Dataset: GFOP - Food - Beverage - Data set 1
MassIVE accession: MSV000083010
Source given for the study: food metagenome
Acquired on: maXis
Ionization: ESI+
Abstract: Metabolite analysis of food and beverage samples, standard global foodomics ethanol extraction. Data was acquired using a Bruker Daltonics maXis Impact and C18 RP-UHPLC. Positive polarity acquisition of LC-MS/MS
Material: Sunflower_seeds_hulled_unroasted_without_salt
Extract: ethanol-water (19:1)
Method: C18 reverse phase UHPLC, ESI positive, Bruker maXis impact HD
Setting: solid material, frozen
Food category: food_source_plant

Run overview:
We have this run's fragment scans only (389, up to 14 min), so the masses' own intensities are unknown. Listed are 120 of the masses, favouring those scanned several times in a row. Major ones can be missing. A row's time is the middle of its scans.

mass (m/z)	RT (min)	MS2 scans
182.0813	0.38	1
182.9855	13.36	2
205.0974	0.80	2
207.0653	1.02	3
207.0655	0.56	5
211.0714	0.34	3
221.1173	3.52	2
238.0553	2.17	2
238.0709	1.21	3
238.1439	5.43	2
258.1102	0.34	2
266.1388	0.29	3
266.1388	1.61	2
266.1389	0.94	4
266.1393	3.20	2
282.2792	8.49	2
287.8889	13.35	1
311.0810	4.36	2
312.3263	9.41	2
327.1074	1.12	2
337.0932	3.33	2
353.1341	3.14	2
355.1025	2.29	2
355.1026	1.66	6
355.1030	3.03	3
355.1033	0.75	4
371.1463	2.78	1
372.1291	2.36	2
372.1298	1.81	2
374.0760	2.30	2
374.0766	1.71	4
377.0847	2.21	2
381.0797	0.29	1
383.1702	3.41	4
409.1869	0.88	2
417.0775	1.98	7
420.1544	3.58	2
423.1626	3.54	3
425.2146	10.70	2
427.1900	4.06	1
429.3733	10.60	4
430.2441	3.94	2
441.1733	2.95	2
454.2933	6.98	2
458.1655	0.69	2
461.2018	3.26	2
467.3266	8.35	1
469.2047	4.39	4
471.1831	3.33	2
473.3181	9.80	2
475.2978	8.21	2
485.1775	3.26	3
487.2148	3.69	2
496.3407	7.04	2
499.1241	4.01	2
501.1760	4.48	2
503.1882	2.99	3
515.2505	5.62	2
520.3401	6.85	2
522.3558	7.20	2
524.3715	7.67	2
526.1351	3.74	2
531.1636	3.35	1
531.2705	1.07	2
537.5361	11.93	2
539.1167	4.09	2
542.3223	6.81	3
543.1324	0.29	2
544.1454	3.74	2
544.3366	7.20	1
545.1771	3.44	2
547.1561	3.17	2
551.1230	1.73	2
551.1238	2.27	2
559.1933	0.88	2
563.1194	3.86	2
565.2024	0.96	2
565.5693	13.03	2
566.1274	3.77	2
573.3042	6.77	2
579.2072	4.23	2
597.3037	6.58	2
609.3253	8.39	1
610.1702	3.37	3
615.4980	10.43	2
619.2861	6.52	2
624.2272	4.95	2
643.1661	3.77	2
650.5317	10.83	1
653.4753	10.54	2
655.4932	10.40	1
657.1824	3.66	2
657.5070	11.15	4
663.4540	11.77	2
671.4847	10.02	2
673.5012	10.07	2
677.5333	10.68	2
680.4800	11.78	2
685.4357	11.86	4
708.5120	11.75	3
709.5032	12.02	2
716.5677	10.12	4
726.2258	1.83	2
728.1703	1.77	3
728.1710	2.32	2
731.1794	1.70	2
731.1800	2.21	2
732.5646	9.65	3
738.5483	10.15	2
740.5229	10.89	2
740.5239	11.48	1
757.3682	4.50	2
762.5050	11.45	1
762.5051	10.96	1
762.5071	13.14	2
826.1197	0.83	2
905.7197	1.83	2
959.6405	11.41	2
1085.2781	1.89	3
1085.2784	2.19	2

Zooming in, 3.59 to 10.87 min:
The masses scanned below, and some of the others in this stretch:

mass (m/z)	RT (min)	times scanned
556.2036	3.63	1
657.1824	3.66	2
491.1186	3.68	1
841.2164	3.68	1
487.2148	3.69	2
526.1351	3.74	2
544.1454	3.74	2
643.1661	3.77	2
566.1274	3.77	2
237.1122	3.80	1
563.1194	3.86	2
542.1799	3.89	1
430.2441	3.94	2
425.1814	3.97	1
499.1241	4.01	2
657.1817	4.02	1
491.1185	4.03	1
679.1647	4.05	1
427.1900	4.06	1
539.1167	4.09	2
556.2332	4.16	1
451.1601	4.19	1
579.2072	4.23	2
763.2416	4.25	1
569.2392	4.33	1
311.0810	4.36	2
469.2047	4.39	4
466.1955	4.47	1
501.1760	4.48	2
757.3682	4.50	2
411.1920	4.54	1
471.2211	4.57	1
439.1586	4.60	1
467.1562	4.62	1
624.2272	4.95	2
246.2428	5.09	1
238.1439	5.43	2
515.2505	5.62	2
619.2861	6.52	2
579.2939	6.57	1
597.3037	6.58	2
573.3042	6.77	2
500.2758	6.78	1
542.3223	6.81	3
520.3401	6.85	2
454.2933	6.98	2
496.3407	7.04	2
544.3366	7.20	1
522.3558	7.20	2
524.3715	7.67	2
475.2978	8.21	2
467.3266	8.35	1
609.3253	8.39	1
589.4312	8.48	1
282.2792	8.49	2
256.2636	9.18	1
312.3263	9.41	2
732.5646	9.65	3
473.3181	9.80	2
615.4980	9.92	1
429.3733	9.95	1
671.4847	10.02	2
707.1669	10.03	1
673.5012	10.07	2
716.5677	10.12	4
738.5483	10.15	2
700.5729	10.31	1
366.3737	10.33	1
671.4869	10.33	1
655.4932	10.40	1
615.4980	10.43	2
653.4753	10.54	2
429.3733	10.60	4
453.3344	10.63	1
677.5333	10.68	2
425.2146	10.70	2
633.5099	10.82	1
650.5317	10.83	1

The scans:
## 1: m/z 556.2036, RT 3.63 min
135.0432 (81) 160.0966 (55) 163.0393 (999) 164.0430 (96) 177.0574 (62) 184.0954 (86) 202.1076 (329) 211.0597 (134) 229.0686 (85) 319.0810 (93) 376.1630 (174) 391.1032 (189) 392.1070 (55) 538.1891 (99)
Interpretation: Likely formula C25H33NO13 ([M+H]+, ion C25H34NO13+).
Annotated peaks: 160.0966 C7H14NO3+; 202.1076 C9H16NO4+; 211.0597 C10H11O5+; 319.0810 C16H15O7+; 391.1032 C19H19O9+

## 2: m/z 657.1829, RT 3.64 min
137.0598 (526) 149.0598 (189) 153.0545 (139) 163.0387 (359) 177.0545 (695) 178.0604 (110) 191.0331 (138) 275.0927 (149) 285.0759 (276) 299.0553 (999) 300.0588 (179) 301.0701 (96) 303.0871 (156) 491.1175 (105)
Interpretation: Likely formula C32H32O15 ([M+H]+, ion C32H33O15+).
Annotated peaks: 137.0598 C8H9O2+; 149.0598 C9H9O2+; 153.0545 C8H9O3+; 177.0545 C10H9O3+; 275.0927 C15H15O5+; 285.0759 C16H13O5+; 299.0553 C16H11O6+; 301.0701 C16H13O6+; 303.0871 C16H15O6+; 491.1175 C23H23O12+

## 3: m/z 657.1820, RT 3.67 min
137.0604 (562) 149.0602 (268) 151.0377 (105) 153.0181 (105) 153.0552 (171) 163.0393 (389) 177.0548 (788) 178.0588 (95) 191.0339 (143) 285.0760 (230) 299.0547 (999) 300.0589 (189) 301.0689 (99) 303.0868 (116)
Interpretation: Likely formula C32H32O15 ([M+H]+, ion C32H33O15+).
Annotated peaks: 137.0604 C8H9O2+; 149.0602 C9H9O2+; 153.0181 C7H5O4+; 153.0552 C8H9O3+; 177.0548 C10H9O3+; 191.0339 C10H7O4+; 285.0760 C16H13O5+; 299.0547 C16H11O6+; 303.0868 C16H15O6+

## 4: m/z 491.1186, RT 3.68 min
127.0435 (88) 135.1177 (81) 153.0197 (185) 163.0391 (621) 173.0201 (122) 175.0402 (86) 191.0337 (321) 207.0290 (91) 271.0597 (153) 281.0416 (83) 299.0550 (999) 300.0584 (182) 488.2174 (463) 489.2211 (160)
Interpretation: Ion formula C23H23O12+; adduct and structure open.
Annotated peaks: 135.1177 C10H15+; 175.0402 C10H7O3+; 191.0337 C10H7O4+; 207.0290 C10H7O5+; 271.0597 C15H11O5+; 299.0550 C16H11O6+

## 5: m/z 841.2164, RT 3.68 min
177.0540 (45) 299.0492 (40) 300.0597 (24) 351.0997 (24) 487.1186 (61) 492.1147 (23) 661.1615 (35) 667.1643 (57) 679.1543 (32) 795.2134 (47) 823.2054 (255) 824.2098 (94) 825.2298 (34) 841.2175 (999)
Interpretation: Mass differences fit H2O to 823.2054, CH2O2 to 795.2134. No confident formula. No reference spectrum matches.

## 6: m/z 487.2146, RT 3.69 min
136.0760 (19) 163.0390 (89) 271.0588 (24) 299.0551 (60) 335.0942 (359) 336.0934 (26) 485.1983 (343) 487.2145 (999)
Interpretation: Tentative composition C21H36NaO11+. A better scan would help confirm this.
Annotated peaks: 335.0942 C11H20NaO10+; 487.2145 C21H36NaO11+ (precursor)

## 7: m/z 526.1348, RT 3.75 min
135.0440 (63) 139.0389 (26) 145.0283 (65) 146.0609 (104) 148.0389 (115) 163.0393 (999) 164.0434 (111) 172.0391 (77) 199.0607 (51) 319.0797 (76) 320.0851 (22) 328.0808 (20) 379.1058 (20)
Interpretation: Tentative composition C26H24NO11+.
Annotated peaks: 135.0440 C8H7O2+; 145.0283 C9H5O2+; 146.0609 C9H8NO+; 148.0389 C8H6NO2+; 172.0391 C10H6NO2+; 199.0607 C9H11O5+
Structure candidates, most likely first: O=C(C=Cc1ccc(O)c(O)c1)OC1CC(O)(C(=O)O)CC(O)C1OC(=O)CC1(O)C(=O)Nc2ccccc21 as [M+H-H2O]+ 0.21; O=C(C=Cc1ccc(O)c(O)c1)OC1CC(O)(C(=O)O)CC(OC(=O)CC2(O)C(=O)Nc3ccccc32)C1O as [M+H-H2O]+ 0.12; O=C(C=Cc1ccc(O)c(O)c1)OC1CC(C(=O)O)=CC(OC(=O)CC2(O)C(=O)Nc3ccccc32)C1O as [M+H]+ (in silico) 0.04; not listed 0.63

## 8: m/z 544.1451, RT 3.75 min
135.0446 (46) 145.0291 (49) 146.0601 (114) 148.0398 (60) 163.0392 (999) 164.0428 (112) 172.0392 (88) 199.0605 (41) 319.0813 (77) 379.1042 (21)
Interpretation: Tentatively O=C(C=Cc1ccc(O)c(O)c1)OC1CC(O)(C(=O)O)CC(O)C1OC(=O)CC1(O)C(=O)Nc2ccccc21 or a related isomer (C26H25NO12, [M+H]+). Class: Organooxygen compounds.
Annotated peaks: 135.0446 C8H7O2+; 145.0291 C9H5O2+; 146.0601 C9H8NO+; 148.0398 C8H6NO2+; 172.0392 C10H6NO2+; 199.0605 C9H11O5+; 319.0813 C16H15O7+
Structure candidates for C26H25NO12 [M+H]+, most likely first: O=C(C=Cc1ccc(O)c(O)c1)OC1CC(O)(C(=O)O)CC(O)C1OC(=O)CC1(O)C(=O)Nc2ccccc21 0.21; O=C(C=Cc1ccc(O)c(O)c1)OC1CC(O)(C(=O)O)CC(OC(=O)CC2(O)C(=O)Nc3ccccc32)C1O 0.18; O=C(C=Cc1ccc(O)c(O)c1)OC1C(O)CC(O)(C(=O)O)CC1OC(=O)CC1(O)C(=O)Nc2ccccc21 (in silico) 0.04; not listed 0.57

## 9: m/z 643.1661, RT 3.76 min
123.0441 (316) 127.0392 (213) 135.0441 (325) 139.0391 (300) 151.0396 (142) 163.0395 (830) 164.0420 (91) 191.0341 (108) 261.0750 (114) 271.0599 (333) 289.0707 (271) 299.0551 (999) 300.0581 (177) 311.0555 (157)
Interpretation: Likely formula C31H30O15 ([M+H]+, ion C31H31O15+).
Annotated peaks: 123.0441 C7H7O2+; 127.0392 C6H7O3+; 135.0441 C8H7O2+; 139.0391 C7H7O3+; 151.0396 C8H7O3+; 191.0341 C10H7O4+; 271.0599 C15H11O5+; 289.0707 C15H13O6+; 299.0551 C16H11O6+; 311.0555 C17H11O6+

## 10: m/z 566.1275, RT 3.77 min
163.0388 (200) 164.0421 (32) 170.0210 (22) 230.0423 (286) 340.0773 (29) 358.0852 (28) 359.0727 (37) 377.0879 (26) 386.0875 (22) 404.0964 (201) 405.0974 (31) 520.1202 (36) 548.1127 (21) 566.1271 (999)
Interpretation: Comes out with scan 8, and the two masses fit one molecule, C26H25NO12, as [M+H]+ there and [M+Na]+ here. So this ion is probably C26H25NNaO12+.
Annotated peaks: 170.0210 C8H5NNaO2+; 230.0423 C10H9NNaO4+; 340.0773 C13H17NaO9+•; 377.0879 C18H17O9+; 386.0875 C19H16NO8+; 404.0964 C17H19NNaO9+; 520.1202 C25H23NNaO10+; 566.1271 C26H25NNaO12+ (precursor)
Structure candidates for C26H25NO12 [M+Na]+, most likely first: O=C(C=Cc1ccc(O)c(O)c1)OC1CC(O)(C(=O)O)CC(OC(=O)CC2(O)C(=O)Nc3ccccc32)C1O 0.26; O=C(C=Cc1ccc(O)c(O)c1)OC1CC(O)(C(=O)O)CC(O)C1OC(=O)CC1(O)C(=O)Nc2ccccc21 0.24; O=C(C=Cc1ccc(O)c(O)c1)OC1C(O)CC(O)(C(=O)O)CC1OC(=O)CC1(O)C(=O)Nc2ccccc21 (in silico) 0.03; not listed 0.47

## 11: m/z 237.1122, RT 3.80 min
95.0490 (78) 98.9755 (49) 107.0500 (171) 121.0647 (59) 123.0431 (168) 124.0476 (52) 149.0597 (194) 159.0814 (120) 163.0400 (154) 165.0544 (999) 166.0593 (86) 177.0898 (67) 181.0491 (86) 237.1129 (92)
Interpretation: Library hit: 1-[3-hydroxy-2-(2-hydroxypropan-2-yl)-2,3-dihydro-1-benzofuran-5-yl]ethanone; C13H16O4; [M+H]+; CC(=O)c1ccc2c(c1)C(O)C(C(C)(C)O)O2.
Annotated peaks: 95.0490 C6H7O+; 107.0500 C7H7O+; 121.0647 C8H9O+; 149.0597 C9H9O2+; 159.0814 C11H11O+; 165.0544 C9H9O3+; 181.0491 C9H9O4+; 237.1129 C13H17O4+ (precursor)

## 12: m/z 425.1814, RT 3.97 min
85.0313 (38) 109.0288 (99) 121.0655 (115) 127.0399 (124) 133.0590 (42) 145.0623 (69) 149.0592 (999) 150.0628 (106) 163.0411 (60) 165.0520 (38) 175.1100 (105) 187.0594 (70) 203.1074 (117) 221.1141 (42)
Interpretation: By mass alone: 121.0655 C8H9O+, 109.0288 C6H5O2+. No confident formula. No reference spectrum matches.

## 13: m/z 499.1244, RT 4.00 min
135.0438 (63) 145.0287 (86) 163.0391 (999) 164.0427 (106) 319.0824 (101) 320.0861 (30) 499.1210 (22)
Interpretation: [M+H-H2O]+ of Isochlorogenic acid A (C25H24O12); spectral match. O=C(O)C1(O)CC(OC(=O)C=Cc2ccc(O)c(O)c2)C(O)C(OC(=O)C=Cc2ccc(O)c(O)c2)C1 Alternative with the same formula: Cynarin (O=C(C=Cc1ccc(O)c(O)c1)OC1CC(OC(=O)C=Cc2ccc(O)c(O)c2)(C(=O)O)CC(O)C1O).
Annotated peaks: 135.0438 C8H7O2+; 145.0287 C9H5O2+; 319.0824 C16H15O7+; 499.1210 C25H23O11+ (precursor)

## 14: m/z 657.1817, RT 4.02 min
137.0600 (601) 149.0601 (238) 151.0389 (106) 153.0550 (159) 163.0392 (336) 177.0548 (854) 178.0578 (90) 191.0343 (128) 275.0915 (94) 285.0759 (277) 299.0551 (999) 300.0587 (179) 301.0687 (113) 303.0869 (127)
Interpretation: Likely formula C32H32O15 ([M+H]+, ion C32H33O15+).
Annotated peaks: 137.0600 C8H9O2+; 149.0601 C9H9O2+; 151.0389 C8H7O3+; 153.0550 C8H9O3+; 177.0548 C10H9O3+; 191.0343 C10H7O4+; 275.0915 C15H15O5+; 285.0759 C16H13O5+; 299.0551 C16H11O6+; 303.0869 C16H15O6+

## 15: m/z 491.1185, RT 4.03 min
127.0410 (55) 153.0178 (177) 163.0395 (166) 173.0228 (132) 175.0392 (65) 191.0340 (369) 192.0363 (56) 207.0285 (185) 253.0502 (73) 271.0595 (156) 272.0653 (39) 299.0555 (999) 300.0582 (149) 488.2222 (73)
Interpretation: Ion formula C23H23O12+; adduct and structure open.
Annotated peaks: 153.0178 C7H5O4+; 175.0392 C10H7O3+; 191.0340 C10H7O4+; 207.0285 C10H7O5+; 253.0502 C15H9O4+; 271.0595 C15H11O5+; 299.0555 C16H11O6+

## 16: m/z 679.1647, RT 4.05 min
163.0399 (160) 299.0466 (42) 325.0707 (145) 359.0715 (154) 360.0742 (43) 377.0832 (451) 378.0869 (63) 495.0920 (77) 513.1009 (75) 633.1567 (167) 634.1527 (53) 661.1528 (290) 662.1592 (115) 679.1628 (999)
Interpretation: Comes out with scan 14, and together they fit one molecule, C32H32O15, as [M+H]+ there and [M+Na]+ here. That would make the ion C32H32NaO15+.
Annotated peaks: 325.0707 C18H13O6+; 513.1009 C23H22NaO12+; 633.1567 C31H30NaO13+; 661.1528 C32H30NaO14+; 662.1592 C32H31NaO14+•; 679.1628 C32H32NaO15+ (precursor)

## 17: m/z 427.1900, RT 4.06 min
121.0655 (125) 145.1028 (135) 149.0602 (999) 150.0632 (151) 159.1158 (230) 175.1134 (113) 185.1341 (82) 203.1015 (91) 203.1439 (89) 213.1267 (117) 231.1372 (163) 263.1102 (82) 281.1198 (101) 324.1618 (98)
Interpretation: By mass alone: 121.0655 C8H9O+. No confident formula. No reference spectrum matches.

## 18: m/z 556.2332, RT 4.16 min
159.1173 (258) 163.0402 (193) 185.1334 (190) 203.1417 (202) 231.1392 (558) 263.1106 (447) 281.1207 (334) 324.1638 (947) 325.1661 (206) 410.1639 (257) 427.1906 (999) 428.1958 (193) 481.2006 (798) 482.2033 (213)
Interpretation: Likely formula C25H37N3O9S ([M+H]+, ion C25H38N3O9S+).
Annotated peaks: 159.1173 C12H15+; 185.1334 C14H17+; 203.1417 C12H17N3+•; 231.1392 C15H19O2+; 263.1106 C15H19O2S+; 281.1207 C15H21O3S+; 324.1638 C17H26NO3S+; 410.1639 C20H28NO6S+; 427.1906 C20H31N2O6S+; 481.2006 C23H33N2O7S+
Structure candidates for C25H37N3O9S [M+H]+, most likely first: CC1=CCCC2(C)OC2C2OC(=O)C(CSCC(NC(=O)CCC(N)C(=O)O)C(=O)NCC(=O)O)C2CC1 0.39; Tomentosin-Glutathione, CC(=O)CCC1=CCC2C(CC1C)OC(=O)C2CSCC(NC(=O)CCC(N)C(=O)O)C(=O)NCC(=O)O 0.15; Eupatolide-Glutathione, CC1=CC2OC(=O)C(CSCC(NC(=O)CCC(N)C(=O)O)C(=O)NCC(=O)O)C2C(O)CC(C)=CCC1 0.05; CC1=CCCC2(C)OC2C2OC(=O)C(CSCC(NC(=O)CCC(N)C(=O)O)C(=O)N(C)C(=O)O)C2CC1 0.03; not listed 0.38

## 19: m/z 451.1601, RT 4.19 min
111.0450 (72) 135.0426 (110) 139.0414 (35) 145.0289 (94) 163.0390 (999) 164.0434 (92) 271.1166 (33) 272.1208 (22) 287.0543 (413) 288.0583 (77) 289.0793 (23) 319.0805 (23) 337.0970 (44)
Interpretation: Tentative composition C22H27O10+.
Annotated peaks: 111.0450 C6H7O2+; 145.0289 C9H5O2+; 287.0543 C15H11O6+

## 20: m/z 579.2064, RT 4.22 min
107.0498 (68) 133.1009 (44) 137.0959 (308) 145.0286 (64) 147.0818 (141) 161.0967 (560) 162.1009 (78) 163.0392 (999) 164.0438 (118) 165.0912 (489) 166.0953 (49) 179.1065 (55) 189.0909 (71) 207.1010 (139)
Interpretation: Tentative composition C28H35O13+.
Annotated peaks: 107.0498 C7H7O+; 133.1009 C10H13+; 137.0959 C9H13O+; 145.0286 C9H5O2+; 161.0967 C11H13O+; 165.0912 C10H13O2+; 179.1065 C11H15O2+; 189.0909 C12H13O2+; 207.1010 C12H15O3+

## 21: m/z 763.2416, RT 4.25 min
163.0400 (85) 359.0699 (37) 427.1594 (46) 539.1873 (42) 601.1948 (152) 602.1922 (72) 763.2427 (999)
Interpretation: Tentative composition C34H44NaO18+.

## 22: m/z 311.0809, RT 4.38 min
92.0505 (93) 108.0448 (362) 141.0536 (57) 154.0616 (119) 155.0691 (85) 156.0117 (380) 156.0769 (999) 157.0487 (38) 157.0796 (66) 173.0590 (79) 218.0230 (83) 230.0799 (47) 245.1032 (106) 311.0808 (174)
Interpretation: Likely Sulfadimethoxine, COc1cc(NS(=O)(=O)c2ccc(N)cc2)nc(OC)n1 (C12H14N4O4S, [M+H]+).
Annotated peaks: 92.0505 C6H6N+ (*c1ccc(N)cc1); 108.0448 C6H6NO+; 154.0616 C6H8N3O2+ (*Nc1cc(OC)nc(OC)n1); 156.0117 C6H6NO2S+ (*S(=O)(=O)c1ccc(N)cc1); 156.0769 C6H10N3O2+ (*Nc1cc(OC)nc(OC)n1); 218.0230 C6H8N3O4S+ (*S(=O)(=O)Nc1cc(OC)nc(OC)n1); 245.1032 C12H13N4O2+; 311.0808 C12H15N4O4S+ (precursor)
Structure candidates for C12H14N4O4S [M+H]+, most likely first: Sulfadimethoxine, COc1cc(NS(=O)(=O)c2ccc(N)cc2)nc(OC)n1 0.79; sulphamoprine, COc1cc(OC)nc(NS(=O)(=O)c2ccc(N)cc2)n1 0.09; Sulfadoxine, COc1ncnc(NS(=O)(=O)c2ccc(N)cc2)c1OC 0.05; not listed 0.07

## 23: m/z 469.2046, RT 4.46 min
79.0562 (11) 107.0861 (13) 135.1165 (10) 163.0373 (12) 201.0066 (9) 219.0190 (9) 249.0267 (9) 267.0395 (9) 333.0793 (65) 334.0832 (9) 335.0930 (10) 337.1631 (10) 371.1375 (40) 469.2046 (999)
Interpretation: Ion formula C21H34NaO10+; adduct and structure open. A better scan would help confirm this.

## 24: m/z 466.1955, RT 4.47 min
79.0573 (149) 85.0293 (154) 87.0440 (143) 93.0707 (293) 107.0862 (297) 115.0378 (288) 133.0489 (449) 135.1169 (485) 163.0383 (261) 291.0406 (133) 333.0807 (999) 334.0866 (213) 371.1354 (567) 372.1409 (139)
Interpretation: By mass alone: 135.1169 C10H15+, 107.0862 C8H11+, 93.0707 C7H9+, 87.0440 C4H7O2+. No confident formula. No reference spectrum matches.

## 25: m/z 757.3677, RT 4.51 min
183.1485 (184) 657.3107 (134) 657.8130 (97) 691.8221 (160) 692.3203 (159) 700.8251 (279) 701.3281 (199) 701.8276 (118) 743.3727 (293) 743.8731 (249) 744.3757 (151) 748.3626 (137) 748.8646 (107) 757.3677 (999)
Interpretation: No confident formula. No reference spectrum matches.

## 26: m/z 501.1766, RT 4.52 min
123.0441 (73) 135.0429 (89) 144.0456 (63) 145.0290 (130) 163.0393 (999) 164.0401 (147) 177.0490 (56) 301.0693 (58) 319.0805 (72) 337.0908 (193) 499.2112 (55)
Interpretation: Tentative composition C26H29O10+.
Annotated peaks: 123.0441 C7H7O2+; 145.0290 C9H5O2+; 319.0805 C16H15O7+

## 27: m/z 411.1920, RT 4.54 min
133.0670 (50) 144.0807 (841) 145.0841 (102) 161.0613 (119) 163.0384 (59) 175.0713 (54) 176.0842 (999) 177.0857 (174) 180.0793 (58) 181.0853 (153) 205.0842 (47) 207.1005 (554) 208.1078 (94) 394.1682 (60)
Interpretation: Tentatively COc1cc(C=CC(=O)NCCCCNC(=O)C=Cc2ccc(O)cc2)ccc1O (C23H26N2O5, [M+H]+). Class: Cinnamic acids and derivatives. A better scan would help confirm this.
Annotated peaks: 144.0807 C10H10N+; 175.0713 C6H11N2O4+; 176.0842 C11H12O2+•; 181.0853 C10H13O3+
Structure candidates for C23H26N2O5 [M+H]+, most likely first: COc1cc(C=CC(=O)NCCCCNC(=O)C=Cc2ccc(O)cc2)ccc1O 0.68; Coumaroyl feruloylputrescine, COc1cc(C=CC(=O)N(CCCCN)C(=O)C=Cc2ccc(O)cc2)ccc1O 0.04; not listed 0.28

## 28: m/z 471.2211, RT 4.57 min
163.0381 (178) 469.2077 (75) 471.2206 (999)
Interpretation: Tentative composition C21H36NaO10+. A better scan would help confirm this.

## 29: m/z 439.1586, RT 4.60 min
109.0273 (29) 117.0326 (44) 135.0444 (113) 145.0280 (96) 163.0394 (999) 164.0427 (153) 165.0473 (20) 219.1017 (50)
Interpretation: Likely formula C21H26O10 ([M+H]+, ion C21H27O10+).
Annotated peaks: 135.0444 C8H7O2+; 145.0280 C9H5O2+; 219.1017 C13H15O3+

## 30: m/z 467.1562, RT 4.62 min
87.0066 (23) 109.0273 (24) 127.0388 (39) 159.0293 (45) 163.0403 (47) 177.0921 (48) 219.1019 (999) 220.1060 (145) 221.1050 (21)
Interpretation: Tentative composition C22H27O11+.
Annotated peaks: 159.0293 C6H7O5+; 177.0921 C11H13O2+; 219.1019 C13H15O3+
Structure candidates for C22H26O11 [M+H]+, most likely first: CCCCc1cc(=O)oc2cc(OC3OC(COC(=O)CC(=O)O)C(O)C(O)C3O)ccc12 (in silico) 0.10; CCCc1cc(=O)oc2c(C)c(OC3OC(COC(=O)CC(=O)O)C(O)C(O)C3O)ccc12 (in silico) 0.04; not listed 0.86

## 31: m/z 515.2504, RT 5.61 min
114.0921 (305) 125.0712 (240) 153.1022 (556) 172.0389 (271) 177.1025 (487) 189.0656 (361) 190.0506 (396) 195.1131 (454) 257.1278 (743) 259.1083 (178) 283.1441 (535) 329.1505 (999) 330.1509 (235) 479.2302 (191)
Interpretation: Mass differences fit 2 H2O to 479.2302. By mass alone: 153.1022 C8H13N2O+, 125.0712 C6H9N2O+, 114.0921 C6H12NO+. No confident formula. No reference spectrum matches.

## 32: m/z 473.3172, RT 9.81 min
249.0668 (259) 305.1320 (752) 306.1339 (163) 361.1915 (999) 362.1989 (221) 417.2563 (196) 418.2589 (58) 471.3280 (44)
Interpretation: Likely formula C29H45O3P ([M+H]+, ion C29H46O3P+).

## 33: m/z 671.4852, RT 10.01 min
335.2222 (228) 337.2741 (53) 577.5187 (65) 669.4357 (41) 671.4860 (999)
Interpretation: Tentative composition C39H68NaO7+.
Annotated peaks: 335.2222 C20H31O4+; 337.2741 C21H37O3+; 671.4860 C39H68NaO7+ (precursor)

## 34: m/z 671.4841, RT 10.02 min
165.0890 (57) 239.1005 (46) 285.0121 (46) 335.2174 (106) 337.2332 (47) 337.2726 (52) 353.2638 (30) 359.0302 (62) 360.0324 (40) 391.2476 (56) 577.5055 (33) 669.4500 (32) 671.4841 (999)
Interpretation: Tentative composition C39H68NaO7+. A better scan would help confirm this.

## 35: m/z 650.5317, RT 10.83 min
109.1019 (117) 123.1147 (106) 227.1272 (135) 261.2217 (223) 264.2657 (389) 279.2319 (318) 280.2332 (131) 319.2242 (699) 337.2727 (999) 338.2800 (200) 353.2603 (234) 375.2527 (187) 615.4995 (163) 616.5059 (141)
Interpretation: By mass alone: 109.1019 C8H13+. No confident formula. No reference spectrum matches.

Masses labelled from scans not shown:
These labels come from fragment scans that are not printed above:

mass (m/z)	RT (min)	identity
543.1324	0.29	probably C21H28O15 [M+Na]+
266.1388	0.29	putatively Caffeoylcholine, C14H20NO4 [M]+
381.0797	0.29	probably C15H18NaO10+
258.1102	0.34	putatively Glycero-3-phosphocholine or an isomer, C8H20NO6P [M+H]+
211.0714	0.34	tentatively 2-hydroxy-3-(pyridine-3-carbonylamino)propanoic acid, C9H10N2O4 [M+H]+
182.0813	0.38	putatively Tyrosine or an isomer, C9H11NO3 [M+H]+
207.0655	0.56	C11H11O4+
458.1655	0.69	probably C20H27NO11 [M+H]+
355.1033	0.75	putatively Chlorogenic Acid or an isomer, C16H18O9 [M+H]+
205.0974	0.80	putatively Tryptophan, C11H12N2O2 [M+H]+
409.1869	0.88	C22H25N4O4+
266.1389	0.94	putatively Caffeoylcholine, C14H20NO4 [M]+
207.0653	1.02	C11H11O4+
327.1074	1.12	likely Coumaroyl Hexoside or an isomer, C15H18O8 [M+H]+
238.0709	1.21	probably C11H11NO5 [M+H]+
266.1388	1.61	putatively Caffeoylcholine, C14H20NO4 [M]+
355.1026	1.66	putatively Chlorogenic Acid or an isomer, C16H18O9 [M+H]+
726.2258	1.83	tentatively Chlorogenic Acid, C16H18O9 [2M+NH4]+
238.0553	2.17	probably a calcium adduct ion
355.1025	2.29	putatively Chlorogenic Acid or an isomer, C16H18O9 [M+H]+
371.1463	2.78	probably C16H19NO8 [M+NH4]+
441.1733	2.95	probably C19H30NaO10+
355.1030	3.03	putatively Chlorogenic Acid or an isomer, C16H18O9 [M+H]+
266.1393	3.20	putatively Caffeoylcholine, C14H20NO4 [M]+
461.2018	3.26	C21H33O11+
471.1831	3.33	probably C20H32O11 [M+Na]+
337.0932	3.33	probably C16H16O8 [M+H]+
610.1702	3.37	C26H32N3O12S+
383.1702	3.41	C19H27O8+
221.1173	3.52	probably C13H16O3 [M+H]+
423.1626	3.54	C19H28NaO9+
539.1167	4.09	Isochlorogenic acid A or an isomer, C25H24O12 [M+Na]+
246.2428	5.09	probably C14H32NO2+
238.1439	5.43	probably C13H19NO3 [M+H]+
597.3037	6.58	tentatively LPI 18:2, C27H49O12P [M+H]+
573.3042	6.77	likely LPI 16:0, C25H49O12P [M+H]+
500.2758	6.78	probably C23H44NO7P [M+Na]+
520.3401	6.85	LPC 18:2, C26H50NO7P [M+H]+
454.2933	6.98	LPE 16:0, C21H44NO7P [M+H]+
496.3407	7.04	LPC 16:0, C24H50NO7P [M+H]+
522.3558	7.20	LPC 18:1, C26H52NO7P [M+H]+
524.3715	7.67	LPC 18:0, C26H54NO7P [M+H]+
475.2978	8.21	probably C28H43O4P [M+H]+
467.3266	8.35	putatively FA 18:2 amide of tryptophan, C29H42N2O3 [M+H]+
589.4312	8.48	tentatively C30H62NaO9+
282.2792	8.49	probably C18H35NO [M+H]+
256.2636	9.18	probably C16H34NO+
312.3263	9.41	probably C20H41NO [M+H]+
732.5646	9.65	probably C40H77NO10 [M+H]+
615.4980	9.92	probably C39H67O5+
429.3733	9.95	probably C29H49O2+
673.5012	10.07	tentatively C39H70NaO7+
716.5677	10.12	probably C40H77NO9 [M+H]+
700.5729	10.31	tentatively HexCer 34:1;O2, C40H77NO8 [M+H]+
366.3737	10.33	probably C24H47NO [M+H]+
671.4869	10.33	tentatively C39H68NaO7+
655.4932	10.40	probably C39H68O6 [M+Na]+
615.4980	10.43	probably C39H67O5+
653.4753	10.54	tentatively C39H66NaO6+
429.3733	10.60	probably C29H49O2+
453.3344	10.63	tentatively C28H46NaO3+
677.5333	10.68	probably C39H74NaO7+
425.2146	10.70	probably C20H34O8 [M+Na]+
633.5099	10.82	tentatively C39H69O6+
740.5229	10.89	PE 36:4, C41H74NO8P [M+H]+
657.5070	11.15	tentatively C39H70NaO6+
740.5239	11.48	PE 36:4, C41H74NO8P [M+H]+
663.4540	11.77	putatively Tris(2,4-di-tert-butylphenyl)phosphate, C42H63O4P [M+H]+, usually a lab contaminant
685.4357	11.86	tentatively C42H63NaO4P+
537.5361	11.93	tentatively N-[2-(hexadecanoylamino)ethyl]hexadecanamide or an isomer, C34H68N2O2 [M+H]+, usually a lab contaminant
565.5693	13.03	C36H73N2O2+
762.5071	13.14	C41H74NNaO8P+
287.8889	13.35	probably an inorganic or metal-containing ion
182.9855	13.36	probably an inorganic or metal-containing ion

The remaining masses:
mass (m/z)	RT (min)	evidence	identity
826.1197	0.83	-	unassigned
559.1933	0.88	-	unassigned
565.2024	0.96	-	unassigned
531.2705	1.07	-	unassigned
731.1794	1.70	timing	probably [2M+Na]+ of the molecule that gives 355.1026 (putatively Chlorogenic Acid or an isomer)
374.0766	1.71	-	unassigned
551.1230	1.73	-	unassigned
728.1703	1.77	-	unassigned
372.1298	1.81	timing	probably [M+NH4]+ of the molecule that gives 726.2258 (tentatively Chlorogenic Acid)
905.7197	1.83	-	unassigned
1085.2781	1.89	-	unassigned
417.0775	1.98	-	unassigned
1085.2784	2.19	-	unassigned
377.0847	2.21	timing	probably [M+Na]+ of the molecule that gives 355.1025 (putatively Chlorogenic Acid or an isomer)
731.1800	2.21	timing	probably [2M+Na]+ of the molecule that gives 355.1025 (putatively Chlorogenic Acid or an isomer)
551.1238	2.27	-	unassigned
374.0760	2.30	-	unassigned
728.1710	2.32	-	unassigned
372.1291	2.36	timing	probably [M+NH4]+ of the molecule that gives 355.1025 (putatively Chlorogenic Acid or an isomer)
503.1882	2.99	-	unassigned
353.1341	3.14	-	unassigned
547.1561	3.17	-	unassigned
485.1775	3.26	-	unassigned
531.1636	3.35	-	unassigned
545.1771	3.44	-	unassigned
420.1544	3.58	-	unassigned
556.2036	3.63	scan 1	probably C25H33NO13 [M+H]+
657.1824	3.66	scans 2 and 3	probably C32H32O15 [M+H]+
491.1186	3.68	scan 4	C23H23O12+
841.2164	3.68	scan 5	unassigned
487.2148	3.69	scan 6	tentatively C21H36NaO11+
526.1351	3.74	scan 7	tentatively C26H24NO11+
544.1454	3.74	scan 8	tentatively O=C(C=Cc1ccc(O)c(O)c1)OC1CC(O)(C(=O)O)CC(O)C1OC(=O)CC1(O)C(=O)Nc2ccccc21 or an isomer, C26H25NO12 [M+H]+
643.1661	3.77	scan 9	probably C31H30O15 [M+H]+
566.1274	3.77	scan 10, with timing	probably [M+Na]+ of the molecule that gives 544.1454 (C26H25NO12)
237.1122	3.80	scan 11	putatively 1-[3-hydroxy-2-(2-hydroxypropan-2-yl)-2,3-dihydro-1-benzofuran-5-yl]ethanone, C13H16O4 [M+H]+
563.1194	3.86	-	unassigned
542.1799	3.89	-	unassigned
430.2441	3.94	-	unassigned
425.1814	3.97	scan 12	unassigned
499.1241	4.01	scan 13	putatively Isochlorogenic acid A or an isomer, C25H24O12 [M+H-H2O]+
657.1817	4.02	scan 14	probably C32H32O15 [M+H]+
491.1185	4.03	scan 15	C23H23O12+
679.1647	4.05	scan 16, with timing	probably [M+Na]+ of the molecule that gives 657.1817 (C32H32O15)
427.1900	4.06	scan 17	unassigned
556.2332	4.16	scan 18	probably C25H37N3O9S [M+H]+
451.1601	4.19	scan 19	tentatively C22H27O10+
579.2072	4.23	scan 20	tentatively C28H35O13+
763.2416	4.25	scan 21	tentatively C34H44NaO18+
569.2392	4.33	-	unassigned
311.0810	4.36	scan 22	likely Sulfadimethoxine, C12H14N4O4S [M+H]+, often an added standard
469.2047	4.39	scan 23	probably C21H34NaO10+
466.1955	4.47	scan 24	unassigned
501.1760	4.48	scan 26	tentatively C26H29O10+
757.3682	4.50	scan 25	unassigned
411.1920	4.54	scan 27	tentatively COc1cc(C=CC(=O)NCCCCNC(=O)C=Cc2ccc(O)cc2)ccc1O, C23H26N2O5 [M+H]+
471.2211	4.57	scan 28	tentatively C21H36NaO10+
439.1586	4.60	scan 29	probably C21H26O10 [M+H]+
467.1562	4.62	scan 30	tentatively C22H27O11+
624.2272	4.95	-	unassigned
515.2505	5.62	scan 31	unassigned
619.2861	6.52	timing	probably [M+Na]+ of the molecule that gives 597.3037 (tentatively LPI 18:2)
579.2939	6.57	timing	probably [M+H-H2O]+ of the molecule that gives 597.3037 (tentatively LPI 18:2)
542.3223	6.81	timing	probably [M+Na]+ of the molecule that gives 520.3401 (LPC 18:2)
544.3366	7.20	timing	probably [M+Na]+ of the molecule that gives 522.3558 (LPC 18:1)
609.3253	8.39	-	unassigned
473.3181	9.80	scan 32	probably C29H45O3P [M+H]+
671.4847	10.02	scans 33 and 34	tentatively C39H68NaO7+
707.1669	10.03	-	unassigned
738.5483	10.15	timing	probably [M+Na]+ of the molecule that gives 716.5677 (C40H77NO9)
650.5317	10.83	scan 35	unassigned
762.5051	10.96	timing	probably [M+Na]+ of the molecule that gives 740.5229 (PE 36:4)
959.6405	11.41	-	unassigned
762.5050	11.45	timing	probably [M+Na]+ of the molecule that gives 740.5239 (PE 36:4)
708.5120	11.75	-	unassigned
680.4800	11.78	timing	probably [M+NH4]+ of the molecule that gives 663.4540 (putatively Tris(2,4-di-tert-butylphenyl)phosphate), usually a lab contaminant
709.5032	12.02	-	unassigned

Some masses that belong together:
- At 1.66 min, 2 masses probably come from one molecule, putatively Chlorogenic Acid or an isomer (C16H18O9): 355.1026 [M+H]+ and 731.1794 [2M+Na]+.
- At 1.83 min, 2 masses probably come from one molecule, tentatively Chlorogenic Acid (C16H18O9): 726.2258 [2M+NH4]+ and 372.1298 [M+NH4]+.
- At 2.29 min, 4 masses probably come from one molecule, putatively Chlorogenic Acid or an isomer (C16H18O9): 355.1025 [M+H]+, 377.0847 [M+Na]+, 372.1291 [M+NH4]+ and 731.1800 [2M+Na]+.
- At 3.74 min, 2 masses probably come from one molecule, tentatively O=C(C=Cc1ccc(O)c(O)c1)OC1CC(O)(C(=O)O)CC(O)C1OC(=O)CC1(O)C(=O)Nc2ccccc21 or an isomer (C26H25NO12): 544.1454 [M+H]+ and 566.1274 [M+Na]+.
- At 4.02 min, 2 masses probably come from one molecule, C32H32O15: 657.1817 [M+H]+ and 679.1647 [M+Na]+.
- At 6.58 min, 3 masses probably come from one molecule, tentatively LPI 18:2 (C27H49O12P): 597.3037 [M+H]+, 619.2861 [M+Na]+ and 579.2939 [M+H-H2O]+.
- At 6.85 min, 2 masses probably come from one molecule, LPC 18:2 (C26H50NO7P): 520.3401 [M+H]+ and 542.3223 [M+Na]+.
- At 7.20 min, 2 masses probably come from one molecule, LPC 18:1 (C26H52NO7P): 522.3558 [M+H]+ and 544.3366 [M+Na]+.
- At 10.12 min, 2 masses probably come from one molecule, C40H77NO9: 716.5677 [M+H]+ and 738.5483 [M+Na]+.
- At 10.89 min, 2 masses probably come from one molecule, PE 36:4 (C41H74NO8P): 740.5229 [M+H]+ and 762.5051 [M+Na]+.
- At 11.48 min, 2 masses probably come from one molecule, PE 36:4 (C41H74NO8P): 740.5239 [M+H]+ and 762.5050 [M+Na]+.
- At 11.77 min, 2 masses probably come from one molecule, putatively Tris(2,4-di-tert-butylphenyl)phosphate (C42H63O4P), usually a lab contaminant: 663.4540 [M+H]+ and 680.4800 [M+NH4]+.